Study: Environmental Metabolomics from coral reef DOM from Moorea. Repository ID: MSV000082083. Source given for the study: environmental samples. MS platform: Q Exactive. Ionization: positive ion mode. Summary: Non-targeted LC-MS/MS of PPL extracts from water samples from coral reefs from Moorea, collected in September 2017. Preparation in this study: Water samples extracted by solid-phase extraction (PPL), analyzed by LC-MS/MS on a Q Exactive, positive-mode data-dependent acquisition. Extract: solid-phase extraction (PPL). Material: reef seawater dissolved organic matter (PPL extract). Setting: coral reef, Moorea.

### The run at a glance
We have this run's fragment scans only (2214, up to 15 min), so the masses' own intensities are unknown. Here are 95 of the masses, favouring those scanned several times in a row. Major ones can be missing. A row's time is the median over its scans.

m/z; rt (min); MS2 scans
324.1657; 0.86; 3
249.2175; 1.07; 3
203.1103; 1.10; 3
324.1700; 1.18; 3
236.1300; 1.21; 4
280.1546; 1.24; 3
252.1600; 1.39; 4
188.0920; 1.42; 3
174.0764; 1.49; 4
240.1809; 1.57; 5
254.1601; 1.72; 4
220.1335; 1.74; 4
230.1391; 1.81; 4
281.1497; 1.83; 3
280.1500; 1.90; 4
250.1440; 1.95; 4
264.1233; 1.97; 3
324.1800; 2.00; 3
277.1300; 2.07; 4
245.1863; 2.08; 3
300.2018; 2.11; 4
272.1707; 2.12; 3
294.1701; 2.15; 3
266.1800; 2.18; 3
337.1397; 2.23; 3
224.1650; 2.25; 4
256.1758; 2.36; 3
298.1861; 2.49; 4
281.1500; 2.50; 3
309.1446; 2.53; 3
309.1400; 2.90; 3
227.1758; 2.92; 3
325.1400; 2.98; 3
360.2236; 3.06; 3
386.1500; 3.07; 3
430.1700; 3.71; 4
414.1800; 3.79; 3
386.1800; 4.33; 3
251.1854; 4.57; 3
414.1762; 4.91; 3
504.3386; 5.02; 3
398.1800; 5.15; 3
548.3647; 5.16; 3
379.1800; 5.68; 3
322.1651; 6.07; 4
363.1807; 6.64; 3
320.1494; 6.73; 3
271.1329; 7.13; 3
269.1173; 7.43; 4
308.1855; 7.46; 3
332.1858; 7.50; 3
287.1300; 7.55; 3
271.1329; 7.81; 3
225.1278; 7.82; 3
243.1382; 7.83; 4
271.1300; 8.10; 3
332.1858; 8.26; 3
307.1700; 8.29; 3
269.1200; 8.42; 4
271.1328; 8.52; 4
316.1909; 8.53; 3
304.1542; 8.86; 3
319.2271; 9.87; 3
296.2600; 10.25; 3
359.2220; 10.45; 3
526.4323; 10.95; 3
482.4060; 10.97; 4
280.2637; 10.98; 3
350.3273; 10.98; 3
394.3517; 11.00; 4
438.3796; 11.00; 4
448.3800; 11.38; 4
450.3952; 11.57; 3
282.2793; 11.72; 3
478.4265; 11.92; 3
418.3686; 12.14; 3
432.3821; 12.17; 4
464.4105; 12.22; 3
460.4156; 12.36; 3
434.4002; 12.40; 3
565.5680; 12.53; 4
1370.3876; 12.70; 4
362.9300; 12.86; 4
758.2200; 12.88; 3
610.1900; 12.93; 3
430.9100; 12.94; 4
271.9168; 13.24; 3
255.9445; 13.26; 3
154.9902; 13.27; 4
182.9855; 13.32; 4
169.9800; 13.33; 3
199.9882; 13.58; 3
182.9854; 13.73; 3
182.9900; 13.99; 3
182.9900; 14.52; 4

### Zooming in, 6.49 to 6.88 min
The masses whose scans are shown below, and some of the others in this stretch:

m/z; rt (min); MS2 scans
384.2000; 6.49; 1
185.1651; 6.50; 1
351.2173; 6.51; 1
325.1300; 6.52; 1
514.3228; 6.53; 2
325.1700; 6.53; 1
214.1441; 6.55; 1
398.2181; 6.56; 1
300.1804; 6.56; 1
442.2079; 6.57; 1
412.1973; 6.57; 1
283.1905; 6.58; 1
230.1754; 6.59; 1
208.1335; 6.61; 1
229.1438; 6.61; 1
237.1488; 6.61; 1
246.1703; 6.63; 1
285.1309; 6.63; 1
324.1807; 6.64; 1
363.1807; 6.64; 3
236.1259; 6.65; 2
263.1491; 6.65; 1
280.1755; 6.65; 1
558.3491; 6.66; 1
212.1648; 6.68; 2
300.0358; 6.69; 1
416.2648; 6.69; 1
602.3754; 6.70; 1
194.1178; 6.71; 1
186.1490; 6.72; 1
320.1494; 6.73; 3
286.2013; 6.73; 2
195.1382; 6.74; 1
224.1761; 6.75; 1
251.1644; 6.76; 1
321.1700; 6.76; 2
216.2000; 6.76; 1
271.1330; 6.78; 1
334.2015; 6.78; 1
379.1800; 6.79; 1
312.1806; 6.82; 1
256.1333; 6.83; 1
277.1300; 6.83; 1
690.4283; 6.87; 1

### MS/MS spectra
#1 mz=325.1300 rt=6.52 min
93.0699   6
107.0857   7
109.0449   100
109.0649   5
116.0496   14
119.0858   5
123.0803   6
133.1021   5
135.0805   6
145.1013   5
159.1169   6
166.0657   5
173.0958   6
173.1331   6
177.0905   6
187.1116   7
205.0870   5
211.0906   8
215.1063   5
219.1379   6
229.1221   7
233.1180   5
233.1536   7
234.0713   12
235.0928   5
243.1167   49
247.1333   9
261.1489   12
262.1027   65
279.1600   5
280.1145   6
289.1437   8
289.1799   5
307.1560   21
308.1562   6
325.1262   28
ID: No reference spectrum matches. No confident formula. Low-mass fragments fit 173.1331 C13H17+, 166.0657 C12H8N+, 159.1169 C12H15+, 135.0805 C9H11O+, 123.0803 C8H11O+, 119.0858 C9H11+, 116.0496 C8H6N+, 109.0649 C7H9O+, 107.0857 C8H11+, 93.0699 C7H9+.

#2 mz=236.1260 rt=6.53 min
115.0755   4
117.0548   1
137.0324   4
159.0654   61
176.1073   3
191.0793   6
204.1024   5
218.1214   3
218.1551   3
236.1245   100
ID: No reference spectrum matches. No confident formula. Low-mass fragments fit 159.0654 C7H11O4+, 115.0755 C6H11O2+.

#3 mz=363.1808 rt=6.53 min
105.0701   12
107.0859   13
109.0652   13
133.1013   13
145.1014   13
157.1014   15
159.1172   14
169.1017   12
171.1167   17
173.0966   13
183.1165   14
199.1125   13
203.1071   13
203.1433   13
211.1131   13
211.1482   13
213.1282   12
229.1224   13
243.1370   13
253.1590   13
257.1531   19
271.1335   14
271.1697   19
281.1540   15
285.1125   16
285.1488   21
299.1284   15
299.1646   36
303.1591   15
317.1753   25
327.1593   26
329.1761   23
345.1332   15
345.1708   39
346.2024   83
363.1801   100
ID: Ion C20H27O6+, likely [M+H]+ of C20H26O6; structure open.
Peak formulas, by exact mass:
  363.1801 C20H27O6+ (precursor)
  345.1708 C20H25O5+
  327.1593 C20H23O4+
  317.1753 C19H25O4+
  303.1591 C18H23O4+
  299.1646 C19H23O3+
  299.1284 C18H19O4+
  285.1488 C18H21O3+
  285.1125 C17H17O4+
  281.1540 C19H21O2+
  271.1697 C18H23O2+
  271.1335 C17H19O3+
  257.1531 C17H21O2+
  253.1590 C18H21O+
  229.1224 C15H17O2+
  213.1282 C15H17O+
  211.1482 C16H19+
  203.1433 C14H19O+
  203.1071 C13H15O2+
  199.1125 C14H15O+
  183.1165 C14H15+
  173.0966 C12H13O+
  171.1167 C13H15+
  169.1017 C13H13+
  159.1172 C12H15+
  157.1014 C12H13+
  145.1014 C11H13+
  133.1013 C10H13+
  109.0652 C7H9O+
  107.0859 C8H11+
  105.0701 C8H9+

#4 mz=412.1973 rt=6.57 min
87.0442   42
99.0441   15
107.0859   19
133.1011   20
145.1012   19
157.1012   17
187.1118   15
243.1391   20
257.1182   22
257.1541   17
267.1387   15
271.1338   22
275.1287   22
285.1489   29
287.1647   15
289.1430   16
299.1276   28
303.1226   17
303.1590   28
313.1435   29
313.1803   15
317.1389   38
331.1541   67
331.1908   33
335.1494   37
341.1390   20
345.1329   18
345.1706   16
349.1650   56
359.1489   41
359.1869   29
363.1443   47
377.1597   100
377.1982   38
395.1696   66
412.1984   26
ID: Ion C20H30NO8+, likely [M+NH4]+ of C20H26O8; structure open. A better scan would help confirm this.
Peak formulas, by exact mass:
  412.1984 C20H30NO8+ (precursor)
  395.1696 C20H27O8+
  377.1597 C20H25O7+
  363.1443 C19H23O7+
  359.1489 C20H23O6+
  349.1650 C19H25O6+
  345.1329 C19H21O6+
  341.1390 C20H21O5+
  335.1494 C18H23O6+
  331.1541 C19H23O5+
  317.1389 C18H21O5+
  313.1435 C19H21O4+
  303.1590 C18H23O4+
  303.1226 C17H19O5+
  299.1276 C18H19O4+
  289.1430 C17H21O4+
  287.1647 C18H23O3+
  285.1489 C18H21O3+
  275.1287 C16H19O4+
  271.1338 C17H19O3+
  267.1387 C18H19O2+
  257.1541 C17H21O2+
  243.1391 C16H19O2+
  187.1118 C13H15O+
  157.1012 C12H13+
  145.1012 C11H13+
  133.1011 C10H13+
  107.0859 C8H11+
  99.0441 C5H7O2+
  87.0442 C4H7O2+

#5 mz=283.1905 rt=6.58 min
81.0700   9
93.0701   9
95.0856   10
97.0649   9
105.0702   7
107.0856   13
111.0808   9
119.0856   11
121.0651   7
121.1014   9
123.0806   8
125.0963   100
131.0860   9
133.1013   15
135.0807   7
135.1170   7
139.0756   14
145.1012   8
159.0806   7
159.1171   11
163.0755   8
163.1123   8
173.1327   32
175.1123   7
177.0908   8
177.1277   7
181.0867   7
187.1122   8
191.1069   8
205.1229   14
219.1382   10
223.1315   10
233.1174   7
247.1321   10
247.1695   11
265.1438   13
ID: Ion C16H27O4+, likely [M+H]+ of C16H26O4; structure open.
Peak formulas, by exact mass:
  247.1695 C16H23O2+
  219.1382 C14H19O2+
  205.1229 C13H17O2+
  187.1122 C13H15O+
  181.0867 C10H13O3+
  177.1277 C12H17O+
  173.1327 C13H17+
  163.1123 C11H15O+
  145.1012 C11H13+
  139.0756 C8H11O2+
  135.1170 C10H15+
  135.0807 C9H11O+
  133.1013 C10H13+
  131.0860 C10H11+
  125.0963 C8H13O+
  123.0806 C8H11O+
  121.1014 C9H13+
  121.0651 C8H9O+
  119.0856 C9H11+
  111.0808 C7H11O+
  107.0856 C8H11+
  105.0702 C8H9+
  97.0649 C6H9O+
  95.0856 C7H11+
  93.0701 C7H9+
  81.0700 C6H9+

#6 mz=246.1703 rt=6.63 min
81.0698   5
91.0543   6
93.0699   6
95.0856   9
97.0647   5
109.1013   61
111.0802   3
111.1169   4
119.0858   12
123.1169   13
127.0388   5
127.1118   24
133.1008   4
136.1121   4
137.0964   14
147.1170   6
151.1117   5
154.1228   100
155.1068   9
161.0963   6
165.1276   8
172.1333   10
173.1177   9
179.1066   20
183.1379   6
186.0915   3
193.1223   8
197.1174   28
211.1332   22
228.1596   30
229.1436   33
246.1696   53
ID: Ion formula C12H24NO4+; adduct and structure open.
Peak formulas, by exact mass:
  246.1696 C12H24NO4+ (precursor)
  229.1436 C12H21O4+
  228.1596 C12H22NO3+
  211.1332 C12H19O3+
  197.1174 C11H17O3+
  193.1223 C12H17O2+
  183.1379 C11H19O2+
  179.1066 C11H15O2+
  173.1177 C9H17O3+
  172.1333 C9H18NO2+
  165.1276 C11H17O+
  161.0963 C11H13O+
  155.1068 C9H15O2+
  154.1228 C9H16NO+
  151.1117 C10H15O+
  147.1170 C11H15+
  137.0964 C9H13O+
  133.1008 C10H13+
  127.1118 C8H15O+
  127.0388 C6H7O3+
  123.1169 C9H15+
  119.0858 C9H11+
  109.1013 C8H13+
  97.0647 C6H9O+
  95.0856 C7H11+
  93.0699 C7H9+
  91.0543 C7H7+
  81.0698 C6H9+

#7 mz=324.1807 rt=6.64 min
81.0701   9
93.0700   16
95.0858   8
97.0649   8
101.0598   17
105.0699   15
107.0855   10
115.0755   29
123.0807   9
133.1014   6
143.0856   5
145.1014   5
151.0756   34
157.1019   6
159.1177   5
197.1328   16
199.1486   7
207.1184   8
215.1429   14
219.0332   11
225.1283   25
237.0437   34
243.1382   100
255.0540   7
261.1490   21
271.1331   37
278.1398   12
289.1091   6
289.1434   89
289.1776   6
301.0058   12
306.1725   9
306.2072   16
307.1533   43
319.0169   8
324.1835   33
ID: Ion C17H26NO5+, likely [M+NH4]+ of C17H22O5; structure open.
Peak formulas, by exact mass:
  324.1835 C17H26NO5+ (precursor)
  289.1434 C17H21O4+
  278.1398 C15H20NO4+
  271.1331 C17H19O3+
  261.1490 C16H21O3+
  243.1382 C16H19O2+
  225.1283 C16H17O+
  215.1429 C15H19O+
  199.1486 C15H19+
  197.1328 C15H17+
  159.1177 C12H15+
  157.1019 C12H13+
  151.0756 C9H11O2+
  145.1014 C11H13+
  143.0856 C11H11+
  133.1014 C10H13+
  123.0807 C8H11O+
  115.0755 C6H11O2+
  107.0855 C8H11+
  105.0699 C8H9+
  101.0598 C5H9O2+
  97.0649 C6H9O+
  95.0858 C7H11+
  93.0700 C7H9+
  81.0701 C6H9+

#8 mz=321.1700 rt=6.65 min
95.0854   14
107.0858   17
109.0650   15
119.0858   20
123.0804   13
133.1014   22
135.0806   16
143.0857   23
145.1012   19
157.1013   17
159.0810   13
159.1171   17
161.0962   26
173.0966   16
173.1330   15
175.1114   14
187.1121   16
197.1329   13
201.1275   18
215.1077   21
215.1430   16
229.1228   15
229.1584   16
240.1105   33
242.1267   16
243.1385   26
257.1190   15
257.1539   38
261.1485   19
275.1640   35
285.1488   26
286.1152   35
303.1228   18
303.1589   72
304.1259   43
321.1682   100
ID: Ion C18H25O5+, likely [M+H]+ of C18H24O5; structure open.
Peak formulas, by exact mass:
  321.1682 C18H25O5+ (precursor)
  303.1589 C18H23O4+
  285.1488 C18H21O3+
  275.1640 C17H23O3+
  261.1485 C16H21O3+
  257.1539 C17H21O2+
  243.1385 C16H19O2+
  229.1584 C16H21O+
  229.1228 C15H17O2+
  215.1430 C15H19O+
  215.1077 C14H15O2+
  201.1275 C14H17O+
  197.1329 C15H17+
  187.1121 C13H15O+
  175.1114 C12H15O+
  173.1330 C13H17+
  173.0966 C12H13O+
  161.0962 C11H13O+
  159.1171 C12H15+
  159.0810 C11H11O+
  157.1013 C12H13+
  145.1012 C11H13+
  143.0857 C11H11+
  135.0806 C9H11O+
  133.1014 C10H13+
  123.0804 C8H11O+
  119.0858 C9H11+
  109.0650 C7H9O+
  107.0858 C8H11+
  95.0854 C7H11+

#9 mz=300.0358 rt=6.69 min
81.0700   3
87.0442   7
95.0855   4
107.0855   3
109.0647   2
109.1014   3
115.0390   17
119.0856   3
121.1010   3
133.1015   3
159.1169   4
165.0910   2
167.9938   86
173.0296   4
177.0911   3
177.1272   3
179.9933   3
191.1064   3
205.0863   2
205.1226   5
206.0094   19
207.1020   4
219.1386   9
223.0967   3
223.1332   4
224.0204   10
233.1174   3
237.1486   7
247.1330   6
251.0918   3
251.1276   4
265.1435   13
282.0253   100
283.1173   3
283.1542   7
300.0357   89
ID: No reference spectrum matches. Candidate ion formulas, none certain: C12H14NO4S2+ 0.70. Top candidate: [M+H]+ of C12H13NO4S2. Assuming C12H14NO4S2+: assigned product ions: 282.0253 C12H12NO3S2+, 224.0204 C10H10NOS2+, 206.0094 C10H8NS2+, 167.9938 C7H6NS2+, 115.0390 C5H7O3+, 87.0442 C4H7O2+. Mass differences fit H2O to 282.0253, C5H8O4 to 167.9938.

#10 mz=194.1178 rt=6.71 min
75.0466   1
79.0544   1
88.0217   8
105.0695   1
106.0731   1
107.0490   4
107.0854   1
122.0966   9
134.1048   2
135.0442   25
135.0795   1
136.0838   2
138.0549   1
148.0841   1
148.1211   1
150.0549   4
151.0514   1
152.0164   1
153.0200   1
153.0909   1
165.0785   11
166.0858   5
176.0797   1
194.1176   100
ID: Ion C11H16NO2+, likely [M+H]+ of C11H15NO2; structure open.
Peak formulas, by exact mass:
  194.1176 C11H16NO2+ (precursor)
  166.0858 C9H12NO2+
  165.0785 C9H11NO2+•
  150.0549 C8H8NO2+
  135.0442 C8H7O2+
  122.0966 C8H12N+
  107.0490 C7H7O+
  105.0695 C8H9+

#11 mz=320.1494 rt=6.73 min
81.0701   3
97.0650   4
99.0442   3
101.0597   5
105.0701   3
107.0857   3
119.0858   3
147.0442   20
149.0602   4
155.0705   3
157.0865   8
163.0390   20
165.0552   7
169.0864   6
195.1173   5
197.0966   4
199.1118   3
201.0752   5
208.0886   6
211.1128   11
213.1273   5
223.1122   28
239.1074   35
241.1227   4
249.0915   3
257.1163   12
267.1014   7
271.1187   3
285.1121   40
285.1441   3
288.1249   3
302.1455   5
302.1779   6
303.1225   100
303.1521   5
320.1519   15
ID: Ion C17H22NO5+, likely [M+NH4]+ of C17H18O5; structure open.
Peak formulas, by exact mass:
  320.1519 C17H22NO5+ (precursor)
  303.1225 C17H19O5+
  285.1121 C17H17O4+
  267.1014 C17H15O3+
  241.1227 C16H17O2+
  239.1074 C16H15O2+
  223.1122 C16H15O+
  213.1273 C15H17O+
  211.1128 C15H15O+
  201.0752 C9H13O5+
  197.0966 C14H13O+
  195.1173 C15H15+
  169.0864 C9H13O3+
  165.0552 C9H9O3+
  163.0390 C9H7O3+
  157.0865 C8H13O3+
  149.0602 C9H9O2+
  147.0442 C9H7O2+
  101.0597 C5H9O2+

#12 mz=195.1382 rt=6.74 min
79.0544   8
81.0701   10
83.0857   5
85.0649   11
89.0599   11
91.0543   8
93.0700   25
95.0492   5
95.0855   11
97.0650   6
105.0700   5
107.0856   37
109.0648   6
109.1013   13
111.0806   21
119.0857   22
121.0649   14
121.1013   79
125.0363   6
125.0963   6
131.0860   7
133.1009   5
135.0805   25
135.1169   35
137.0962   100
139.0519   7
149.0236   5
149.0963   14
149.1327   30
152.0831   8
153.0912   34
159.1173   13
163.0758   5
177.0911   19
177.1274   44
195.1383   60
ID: Ion formula C12H19O2+; adduct and structure open.
Peak formulas, by exact mass:
  195.1383 C12H19O2+ (precursor)
  177.1274 C12H17O+
  159.1173 C12H15+
  153.0912 C9H13O2+
  149.1327 C11H17+
  149.0963 C10H13O+
  137.0962 C9H13O+
  135.1169 C10H15+
  135.0805 C9H11O+
  133.1009 C10H13+
  131.0860 C10H11+
  125.0963 C8H13O+
  121.1013 C9H13+
  121.0649 C8H9O+
  119.0857 C9H11+
  111.0806 C7H11O+
  109.1013 C8H13+
  109.0648 C7H9O+
  107.0856 C8H11+
  105.0700 C8H9+
  97.0650 C6H9O+
  95.0855 C7H11+
  95.0492 C6H7O+
  93.0700 C7H9+
  91.0543 C7H7+
  85.0649 C5H9O+
  83.0857 C6H11+
  81.0701 C6H9+
  79.0544 C6H7+

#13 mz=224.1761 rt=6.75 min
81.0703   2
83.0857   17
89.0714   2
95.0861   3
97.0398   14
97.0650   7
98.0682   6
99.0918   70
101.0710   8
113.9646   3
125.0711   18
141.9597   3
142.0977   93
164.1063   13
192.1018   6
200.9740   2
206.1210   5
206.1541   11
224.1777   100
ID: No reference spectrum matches. Candidate ion formulas, none certain: C12H22N3O+ 0.80. Top candidate: [M+H]+ of C12H21N3O. Assuming C12H22N3O+: peaks explained: 164.1063 C10H14NO+, 142.0977 C6H12N3O+, 125.0711 C6H9N2O+, 101.0710 C4H9N2O+, 99.0918 C5H11N2+, 97.0650 C6H9O+, 97.0398 C4H5N2O+, 83.0857 C6H11+.

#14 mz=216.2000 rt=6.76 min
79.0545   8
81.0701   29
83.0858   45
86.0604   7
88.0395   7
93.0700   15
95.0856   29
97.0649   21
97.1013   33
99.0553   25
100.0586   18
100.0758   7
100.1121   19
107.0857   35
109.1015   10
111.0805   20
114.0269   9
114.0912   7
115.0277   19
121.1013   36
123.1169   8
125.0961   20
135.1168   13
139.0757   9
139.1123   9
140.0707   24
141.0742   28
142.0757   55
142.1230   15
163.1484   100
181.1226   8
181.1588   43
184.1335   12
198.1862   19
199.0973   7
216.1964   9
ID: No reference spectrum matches. No confident formula.

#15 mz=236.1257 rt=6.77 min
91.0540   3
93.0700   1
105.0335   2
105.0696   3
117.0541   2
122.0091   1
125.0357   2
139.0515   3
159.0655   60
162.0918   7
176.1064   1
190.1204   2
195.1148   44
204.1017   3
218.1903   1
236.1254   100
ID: Ion formula probably C11H19NNaO3+.
Peak formulas, by exact mass:
  236.1254 C11H19NNaO3+ (precursor)
  162.0918 C10H12NO+
  105.0696 C8H9+
  91.0540 C7H7+

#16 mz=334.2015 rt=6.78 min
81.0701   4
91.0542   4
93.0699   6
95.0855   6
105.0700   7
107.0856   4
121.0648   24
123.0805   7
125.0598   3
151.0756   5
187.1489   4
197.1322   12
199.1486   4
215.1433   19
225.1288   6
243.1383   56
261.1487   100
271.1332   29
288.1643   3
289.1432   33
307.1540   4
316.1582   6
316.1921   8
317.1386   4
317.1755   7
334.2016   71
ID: Ion formula C19H28NO4+; adduct and structure open.
Peak formulas, by exact mass:
  334.2016 C19H28NO4+ (precursor)
  317.1755 C19H25O4+
  316.1921 C19H26NO3+
  289.1432 C17H21O4+
  271.1332 C17H19O3+
  261.1487 C16H21O3+
  243.1383 C16H19O2+
  215.1433 C15H19O+
  197.1322 C15H17+
  151.0756 C9H11O2+
  123.0805 C8H11O+
  121.0648 C8H9O+
  105.0700 C8H9+
  95.0855 C7H11+
  93.0699 C7H9+

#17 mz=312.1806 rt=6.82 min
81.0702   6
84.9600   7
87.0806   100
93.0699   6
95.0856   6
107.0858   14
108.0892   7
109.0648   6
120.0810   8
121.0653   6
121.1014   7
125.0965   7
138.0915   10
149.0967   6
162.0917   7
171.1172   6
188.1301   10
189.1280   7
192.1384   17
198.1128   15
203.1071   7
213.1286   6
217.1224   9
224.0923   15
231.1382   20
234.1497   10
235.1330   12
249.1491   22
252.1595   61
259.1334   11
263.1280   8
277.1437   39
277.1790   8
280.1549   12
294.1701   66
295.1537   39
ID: Ion formula C16H26NO5+; adduct and structure open.
Peak formulas, by exact mass:
  295.1537 C16H23O5+
  294.1701 C16H24NO4+
  280.1549 C15H22NO4+
  277.1437 C16H21O4+
  263.1280 C15H19O4+
  259.1334 C16H19O3+
  252.1595 C14H22NO3+
  249.1491 C15H21O3+
  235.1330 C14H19O3+
  234.1497 C14H20NO2+
  231.1382 C15H19O2+
  224.0923 C11H14NO4+
  217.1224 C14H17O2+
  213.1286 C15H17O+
  203.1071 C13H15O2+
  198.1128 C10H16NO3+
  192.1384 C12H18NO+
  189.1280 C13H17O+
  171.1172 C13H15+
  162.0917 C10H12NO+
  149.0967 C10H13O+
  138.0915 C8H12NO+
  125.0965 C8H13O+
  121.1014 C9H13+
  121.0653 C8H9O+
  120.0810 C8H10N+
  109.0648 C7H9O+
  107.0858 C8H11+
  95.0856 C7H11+
  93.0699 C7H9+
  87.0806 C5H11O+
  81.0702 C6H9+

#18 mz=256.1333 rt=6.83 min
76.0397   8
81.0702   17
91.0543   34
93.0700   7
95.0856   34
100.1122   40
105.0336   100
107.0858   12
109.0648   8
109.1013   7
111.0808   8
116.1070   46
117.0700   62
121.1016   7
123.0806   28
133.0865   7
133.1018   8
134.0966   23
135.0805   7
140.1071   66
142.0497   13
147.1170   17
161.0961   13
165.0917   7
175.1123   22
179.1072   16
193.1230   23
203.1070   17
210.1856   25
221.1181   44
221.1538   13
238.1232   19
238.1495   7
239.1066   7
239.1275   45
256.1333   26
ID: Ion C16H18NO2+, likely [M+H]+ of C16H17NO2; structure open. Likely class: Benzene and substituted derivatives.
Structure candidates for C16H17NO2 [M+H]+, most likely first:
  N-Benzoyl-L-phenylalaninol, O=C(NC(CO)Cc1ccccc1)c1ccccc1: 0.20
  none of these: 0.80
Peak formulas, by exact mass:
  256.1333 C16H18NO2+ (precursor)
  239.1066 C16H15O2+
  238.1232 C16H16NO+
  203.1070 C13H15O2+
  179.1072 C11H15O2+
  175.1123 C12H15O+
  165.0917 C10H13O2+
  161.0961 C11H13O+
  147.1170 C11H15+
  140.1071 C8H14NO+
  135.0805 C9H11O+
  134.0966 C9H12N+
  133.1018 C10H13+
  123.0806 C8H11O+
  121.1016 C9H13+
  117.0700 C9H9+
  111.0808 C7H11O+
  109.1013 C8H13+
  109.0648 C7H9O+
  107.0858 C8H11+
  105.0336 C7H5O+
  95.0856 C7H11+
  93.0700 C7H9+
  91.0543 C7H7+
  81.0702 C6H9+
  76.0397 C2H6NO2+

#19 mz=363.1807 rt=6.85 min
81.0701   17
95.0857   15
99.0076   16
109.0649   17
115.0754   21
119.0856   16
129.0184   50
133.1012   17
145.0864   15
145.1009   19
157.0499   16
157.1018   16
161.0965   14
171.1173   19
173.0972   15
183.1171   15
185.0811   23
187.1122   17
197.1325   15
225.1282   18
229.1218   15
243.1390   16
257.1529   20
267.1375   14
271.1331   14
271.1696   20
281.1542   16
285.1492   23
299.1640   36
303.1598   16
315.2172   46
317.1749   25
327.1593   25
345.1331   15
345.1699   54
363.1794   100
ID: Ion C20H27O6+, likely [M+H]+ of C20H26O6; structure open. A better scan would help confirm this.
Peak formulas, by exact mass:
  363.1794 C20H27O6+ (precursor)
  345.1699 C20H25O5+
  327.1593 C20H23O4+
  317.1749 C19H25O4+
  303.1598 C18H23O4+
  299.1640 C19H23O3+
  285.1492 C18H21O3+
  281.1542 C19H21O2+
  271.1696 C18H23O2+
  271.1331 C17H19O3+
  267.1375 C18H19O2+
  243.1390 C16H19O2+
  229.1218 C15H17O2+
  225.1282 C16H17O+
  197.1325 C15H17+
  187.1122 C13H15O+
  185.0811 C9H13O4+
  183.1171 C14H15+
  173.0972 C12H13O+
  171.1173 C13H15+
  161.0965 C11H13O+
  157.1018 C12H13+
  157.0499 C7H9O4+
  145.1009 C11H13+
  145.0864 C7H13O3+
  133.1012 C10H13+
  129.0184 C5H5O4+
  119.0856 C9H11+
  115.0754 C6H11O2+
  109.0649 C7H9O+
  99.0076 C4H3O3+
  95.0857 C7H11+
  81.0701 C6H9+

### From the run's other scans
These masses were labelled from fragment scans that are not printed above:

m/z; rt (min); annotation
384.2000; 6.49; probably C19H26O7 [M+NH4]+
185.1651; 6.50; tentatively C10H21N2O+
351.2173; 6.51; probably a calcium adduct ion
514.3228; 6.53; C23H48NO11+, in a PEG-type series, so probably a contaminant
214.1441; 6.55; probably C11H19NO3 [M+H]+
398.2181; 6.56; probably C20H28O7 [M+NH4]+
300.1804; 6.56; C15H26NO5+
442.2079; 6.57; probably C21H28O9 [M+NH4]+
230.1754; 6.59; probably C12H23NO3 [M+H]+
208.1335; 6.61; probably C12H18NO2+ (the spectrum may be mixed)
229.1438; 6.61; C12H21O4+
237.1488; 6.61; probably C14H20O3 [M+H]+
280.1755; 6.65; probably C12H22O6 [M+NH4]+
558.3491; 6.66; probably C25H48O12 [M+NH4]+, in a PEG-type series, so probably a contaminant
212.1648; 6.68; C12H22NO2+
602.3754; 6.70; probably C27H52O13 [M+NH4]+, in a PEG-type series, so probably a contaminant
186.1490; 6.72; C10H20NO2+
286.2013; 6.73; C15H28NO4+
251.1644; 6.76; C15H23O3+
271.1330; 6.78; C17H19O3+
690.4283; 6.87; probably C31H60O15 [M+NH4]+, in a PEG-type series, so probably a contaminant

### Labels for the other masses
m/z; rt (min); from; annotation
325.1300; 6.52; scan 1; unlabelled
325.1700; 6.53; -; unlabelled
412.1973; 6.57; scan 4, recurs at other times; probably C20H26O8 [M+NH4]+ (perhaps background, or a peak's tail)
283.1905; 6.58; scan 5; probably C16H26O4 [M+H]+
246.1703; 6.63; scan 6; C12H24NO4+
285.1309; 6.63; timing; probably [M+Na]+ of the molecule that gives 280.1755 (C12H22O6)
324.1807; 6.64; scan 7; probably C17H22O5 [M+NH4]+
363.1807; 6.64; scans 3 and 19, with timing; probably [M+H-H2O]+ of the molecule that gives 398.2181 (C20H28O7)
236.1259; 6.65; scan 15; tentatively C11H19NNaO3+
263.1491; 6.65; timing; probably [M+H]+ of the molecule that gives 280.1755 (C12H22O6)
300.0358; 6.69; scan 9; unlabelled
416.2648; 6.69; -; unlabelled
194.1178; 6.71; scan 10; probably C11H15NO2 [M+H]+
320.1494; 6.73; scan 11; probably C17H18O5 [M+NH4]+
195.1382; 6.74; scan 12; C12H19O2+
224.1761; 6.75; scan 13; unlabelled
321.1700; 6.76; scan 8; probably C18H24O5 [M+H]+
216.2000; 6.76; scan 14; unlabelled
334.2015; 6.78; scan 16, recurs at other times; C19H28NO4+ (perhaps background, or a peak's tail)
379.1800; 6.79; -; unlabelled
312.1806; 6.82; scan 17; C16H26NO5+
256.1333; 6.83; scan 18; probably C16H17NO2 [M+H]+
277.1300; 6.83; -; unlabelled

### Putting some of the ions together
- At 6.56 min, 2 masses probably come from one molecule, C20H28O7: 398.2181 [M+NH4]+ and 363.1807 [M+H-H2O]+.
- At 6.65 min, 3 masses probably come from one molecule, C12H22O6: 280.1755 [M+NH4]+, 263.1491 [M+H]+ and 285.1309 [M+Na]+.